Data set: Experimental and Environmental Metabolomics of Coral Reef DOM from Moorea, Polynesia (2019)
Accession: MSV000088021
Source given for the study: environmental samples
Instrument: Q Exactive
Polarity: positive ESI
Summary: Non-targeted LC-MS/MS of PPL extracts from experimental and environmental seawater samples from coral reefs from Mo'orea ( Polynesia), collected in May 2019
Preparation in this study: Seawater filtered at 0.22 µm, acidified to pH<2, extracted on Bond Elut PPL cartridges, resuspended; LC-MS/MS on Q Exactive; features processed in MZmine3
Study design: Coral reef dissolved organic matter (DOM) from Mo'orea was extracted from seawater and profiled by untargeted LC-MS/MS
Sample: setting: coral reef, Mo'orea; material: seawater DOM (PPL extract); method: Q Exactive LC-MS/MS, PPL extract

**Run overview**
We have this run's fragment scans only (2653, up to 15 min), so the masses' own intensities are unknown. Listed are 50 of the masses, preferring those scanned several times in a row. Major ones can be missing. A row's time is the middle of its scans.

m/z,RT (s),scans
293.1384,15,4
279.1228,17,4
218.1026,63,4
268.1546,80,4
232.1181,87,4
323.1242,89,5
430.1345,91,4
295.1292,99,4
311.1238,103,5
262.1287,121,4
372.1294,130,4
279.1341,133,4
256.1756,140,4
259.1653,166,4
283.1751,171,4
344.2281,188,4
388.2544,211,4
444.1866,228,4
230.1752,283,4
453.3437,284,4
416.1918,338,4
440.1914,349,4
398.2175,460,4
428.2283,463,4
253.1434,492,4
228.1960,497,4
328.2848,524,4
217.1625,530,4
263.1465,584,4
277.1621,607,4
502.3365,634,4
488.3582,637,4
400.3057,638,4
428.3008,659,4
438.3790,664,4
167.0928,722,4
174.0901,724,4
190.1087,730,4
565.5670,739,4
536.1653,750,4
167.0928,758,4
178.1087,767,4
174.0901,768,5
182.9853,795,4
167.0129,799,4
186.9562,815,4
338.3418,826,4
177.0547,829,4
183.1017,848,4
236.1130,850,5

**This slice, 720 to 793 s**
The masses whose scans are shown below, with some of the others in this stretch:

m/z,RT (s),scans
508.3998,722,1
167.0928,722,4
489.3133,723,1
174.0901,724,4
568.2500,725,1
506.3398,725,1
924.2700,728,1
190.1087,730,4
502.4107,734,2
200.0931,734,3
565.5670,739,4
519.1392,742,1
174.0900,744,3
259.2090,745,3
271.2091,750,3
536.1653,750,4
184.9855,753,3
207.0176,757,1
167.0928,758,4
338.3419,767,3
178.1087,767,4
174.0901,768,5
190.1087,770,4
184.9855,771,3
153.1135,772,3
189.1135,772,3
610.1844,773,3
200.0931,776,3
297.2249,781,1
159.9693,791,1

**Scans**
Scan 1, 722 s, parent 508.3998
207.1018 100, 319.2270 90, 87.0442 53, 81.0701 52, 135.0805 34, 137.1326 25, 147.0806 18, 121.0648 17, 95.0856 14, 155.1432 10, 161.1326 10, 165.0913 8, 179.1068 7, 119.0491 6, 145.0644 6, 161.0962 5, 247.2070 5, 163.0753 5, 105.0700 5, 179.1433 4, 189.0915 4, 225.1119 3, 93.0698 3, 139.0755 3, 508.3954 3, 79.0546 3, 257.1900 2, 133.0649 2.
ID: Tentative composition C30H54NO5+.
Peaks:
- m/z 81.0701 C6H9+
- m/z 87.0442 C4H7O2+
- m/z 95.0856 C7H11+
- m/z 105.0700 C8H9+
- m/z 119.0491 C8H7O+
- m/z 121.0648 C8H9O+
- m/z 135.0805 C9H11O+
- m/z 137.1326 C10H17+
- m/z 145.0644 C10H9O+
- m/z 147.0806 C10H11O+
- m/z 155.1432 C10H19O+
- m/z 161.0962 C11H13O+
- m/z 161.1326 C12H17+
- m/z 163.0753 C10H11O2+
- m/z 165.0913 C10H13O2+
- m/z 179.1068 C11H15O2+
- m/z 179.1433 C12H19O+
- m/z 189.0915 C12H13O2+
- m/z 207.1018 C12H15O3+
- m/z 319.2270 C20H31O3+
- m/z 508.3954 C30H54NO5+ (precursor)

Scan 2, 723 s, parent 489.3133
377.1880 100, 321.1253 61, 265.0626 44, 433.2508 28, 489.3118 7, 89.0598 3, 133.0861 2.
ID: C29H46O4P+; most likely C29H45O4P as [M+H]+. No structure assigned.
Peaks:
- m/z 265.0626 C13H14O4P+
- m/z 321.1253 C17H22O4P+
- m/z 377.1880 C21H30O4P+
- m/z 433.2508 C25H38O4P+ (C4H8 lost)
- m/z 489.3118 C29H46O4P+ (precursor)

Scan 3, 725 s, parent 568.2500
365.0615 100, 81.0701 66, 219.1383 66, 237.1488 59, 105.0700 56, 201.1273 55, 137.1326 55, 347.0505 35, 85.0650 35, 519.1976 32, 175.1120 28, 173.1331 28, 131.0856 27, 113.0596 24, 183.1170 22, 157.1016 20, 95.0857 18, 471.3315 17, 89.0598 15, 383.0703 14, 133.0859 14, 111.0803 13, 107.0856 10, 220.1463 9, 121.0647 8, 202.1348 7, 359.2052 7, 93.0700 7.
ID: Formula candidates: C26H38N3O11+ 0.54. The first would be C26H37N3O11 as [M+H]+. If C26H38N3O11+: assigned product ions: 519.1976 C25H31N2O10+, 365.0615 C15H13N2O9+, 237.1488 C14H21O3+, 219.1383 C14H19O2+, 202.1348 C12H16N3+, 201.1273 C14H17O+, 183.1170 C14H15+, 175.1120 C12H15O+, 173.1331 C13H17+, 157.1016 C12H13+, 137.1326 C10H17+, 133.0859 C6H13O3+, 131.0856 C10H11+, 121.0647 C8H9O+, 113.0596 C6H9O2+, 111.0803 C7H11O+, 107.0856 C8H11+, 105.0700 C8H9+, 95.0857 C7H11+, 93.0700 C7H9+, 89.0598 C4H9O2+, 85.0650 C5H9O+, 81.0701 C6H9+. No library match.

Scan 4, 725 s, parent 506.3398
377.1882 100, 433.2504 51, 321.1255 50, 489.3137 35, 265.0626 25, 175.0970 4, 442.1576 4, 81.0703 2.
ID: Elutes with scan 2, and together they fit one molecule, C29H45O4P, as [M+H]+ there and [M+NH4]+ here. [M+NH4]+ of C29H45O4P; best candidate, uncertain: bis(2,4-ditert-butylphenyl) methyl phosphate, COP(=O)(Oc1ccc(C(C)(C)C)cc1C(C)(C)C)Oc1ccc(C(C)(C)C)cc1C(C)(C)C.
Structure candidates for C29H45O4P [M+NH4]+, most likely first:
- bis(2,4-ditert-butylphenyl) methyl phosphate, COP(=O)(Oc1ccc(C(C)(C)C)cc1C(C)(C)C)Oc1ccc(C(C)(C)C)cc1C(C)(C)C: 64%
- none of these: 36%
Peaks:
- m/z 265.0626 C13H14O4P+
- m/z 321.1255 C17H22O4P+
- m/z 377.1882 C21H30O4P+
- m/z 433.2504 C25H38O4P+ (C4H11N lost)
- m/z 489.3137 C29H46O4P+ (NH3 lost)

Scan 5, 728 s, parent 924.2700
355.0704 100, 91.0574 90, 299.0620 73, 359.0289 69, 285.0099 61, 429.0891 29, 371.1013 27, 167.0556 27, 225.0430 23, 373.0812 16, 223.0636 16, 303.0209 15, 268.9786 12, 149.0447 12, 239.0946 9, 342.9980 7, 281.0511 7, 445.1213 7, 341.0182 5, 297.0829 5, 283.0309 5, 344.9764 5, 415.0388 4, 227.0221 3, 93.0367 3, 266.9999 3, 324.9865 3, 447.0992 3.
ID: Likely siloxane background ion.

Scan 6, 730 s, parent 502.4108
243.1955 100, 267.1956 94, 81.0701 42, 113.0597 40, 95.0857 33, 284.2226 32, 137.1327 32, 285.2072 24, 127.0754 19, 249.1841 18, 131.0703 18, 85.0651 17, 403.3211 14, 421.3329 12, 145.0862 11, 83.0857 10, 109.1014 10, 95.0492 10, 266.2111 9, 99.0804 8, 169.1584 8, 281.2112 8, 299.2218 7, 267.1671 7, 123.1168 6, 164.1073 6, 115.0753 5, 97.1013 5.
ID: The ion is C28H56NO6+.
Peaks:
- m/z 81.0701 C6H9+
- m/z 83.0857 C6H11+
- m/z 85.0651 C5H9O+
- m/z 95.0492 C6H7O+
- m/z 95.0857 C7H11+
- m/z 97.1013 C7H13+
- m/z 99.0804 C6H11O+
- m/z 109.1014 C8H13+
- m/z 113.0597 C6H9O2+
- m/z 115.0753 C6H11O2+
- m/z 123.1168 C9H15+
- m/z 127.0754 C7H11O2+
- m/z 131.0703 C6H11O3+
- m/z 137.1327 C10H17+
- m/z 145.0862 C7H13O3+
- m/z 164.1073 C10H14NO+
- m/z 169.1584 C11H21O+
- m/z 243.1955 C14H27O3+
- m/z 249.1841 C16H25O2+
- m/z 266.2111 C16H28NO2+
- m/z 267.1956 C16H27O3+
- m/z 284.2226 C16H30NO3+
- m/z 285.2072 C16H29O4+
- m/z 299.2218 C17H31O4+
- m/z 403.3211 C26H43O3+
- m/z 421.3329 C26H45O4+

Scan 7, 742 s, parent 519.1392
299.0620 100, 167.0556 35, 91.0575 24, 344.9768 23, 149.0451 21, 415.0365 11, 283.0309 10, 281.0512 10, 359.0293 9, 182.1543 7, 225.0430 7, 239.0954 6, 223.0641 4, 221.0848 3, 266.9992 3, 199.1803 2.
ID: Likely siloxane background ion.

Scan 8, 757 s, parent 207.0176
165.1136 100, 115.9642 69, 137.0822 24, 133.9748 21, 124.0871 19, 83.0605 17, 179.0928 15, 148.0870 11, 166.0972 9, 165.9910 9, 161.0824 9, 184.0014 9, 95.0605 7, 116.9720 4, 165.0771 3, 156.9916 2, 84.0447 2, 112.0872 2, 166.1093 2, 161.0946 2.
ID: Low-mass fragments fit 95.0605 C5H7N2+, 83.0605 C4H7N2+. No confident formula. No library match.

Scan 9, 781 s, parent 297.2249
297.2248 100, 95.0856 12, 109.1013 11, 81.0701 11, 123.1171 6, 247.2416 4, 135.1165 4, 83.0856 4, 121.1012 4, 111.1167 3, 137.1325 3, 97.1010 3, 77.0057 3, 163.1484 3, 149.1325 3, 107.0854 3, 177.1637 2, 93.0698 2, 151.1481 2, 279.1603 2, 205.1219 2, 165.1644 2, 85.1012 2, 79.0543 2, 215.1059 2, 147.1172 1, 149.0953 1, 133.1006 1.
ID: Low-mass fragments fit 165.1644 C12H21+, 163.1484 C12H19+, 151.1481 C11H19+, 149.1325 C11H17+, 137.1325 C10H17+, 135.1165 C10H15+, 123.1171 C9H15+, 121.1012 C9H13+, 111.1167 C8H15+, 109.1013 C8H13+, 107.0854 C8H11+, 97.1010 C7H13+, 95.0856 C7H11+, 93.0698 C7H9+, 85.1012 C6H13+, 83.0856 C6H11+, 81.0701 C6H9+, 79.0543 C6H7+. Formula candidates: C18H33OS+ 0.38. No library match.

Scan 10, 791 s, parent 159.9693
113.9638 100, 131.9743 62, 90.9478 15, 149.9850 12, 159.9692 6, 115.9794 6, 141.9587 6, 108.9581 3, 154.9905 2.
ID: Likely inorganic or metal-containing ion.

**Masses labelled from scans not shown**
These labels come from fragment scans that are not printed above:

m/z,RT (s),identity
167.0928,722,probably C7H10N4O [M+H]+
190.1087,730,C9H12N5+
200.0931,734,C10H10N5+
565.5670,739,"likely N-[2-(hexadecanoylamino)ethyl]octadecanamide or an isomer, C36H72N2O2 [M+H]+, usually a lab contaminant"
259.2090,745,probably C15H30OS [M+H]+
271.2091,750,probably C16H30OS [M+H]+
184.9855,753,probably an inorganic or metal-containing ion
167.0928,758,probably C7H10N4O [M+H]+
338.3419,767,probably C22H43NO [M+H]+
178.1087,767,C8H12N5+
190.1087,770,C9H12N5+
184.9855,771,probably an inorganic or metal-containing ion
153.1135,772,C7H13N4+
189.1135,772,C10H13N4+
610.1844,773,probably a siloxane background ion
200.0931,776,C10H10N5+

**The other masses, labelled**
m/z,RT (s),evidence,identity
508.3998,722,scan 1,"tentatively C30H54NO5+, in a PEG-type series, so probably a contaminant"
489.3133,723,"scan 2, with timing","probably [M+H]+ of the molecule that gives 506.3398 (tentatively bis(2,4-ditert-butylphenyl) methyl phosphate), usually a lab contaminant"
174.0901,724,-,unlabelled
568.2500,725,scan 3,unlabelled
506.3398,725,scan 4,"tentatively bis(2,4-ditert-butylphenyl) methyl phosphate, C29H45O4P [M+NH4]+, usually a lab contaminant"
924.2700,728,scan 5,probably a siloxane background ion
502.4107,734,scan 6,C28H56NO6+
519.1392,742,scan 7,probably a siloxane background ion
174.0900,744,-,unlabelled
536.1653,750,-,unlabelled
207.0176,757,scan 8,unlabelled
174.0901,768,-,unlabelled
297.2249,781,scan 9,unlabelled
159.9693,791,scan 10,probably an inorganic or metal-containing ion

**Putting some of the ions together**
- At 725 s, 2 masses probably come from one molecule, tentatively bis(2,4-ditert-butylphenyl) methyl phosphate (C29H45O4P), usually a lab contaminant: 506.3398 [M+NH4]+ and 489.3133 [M+H]+.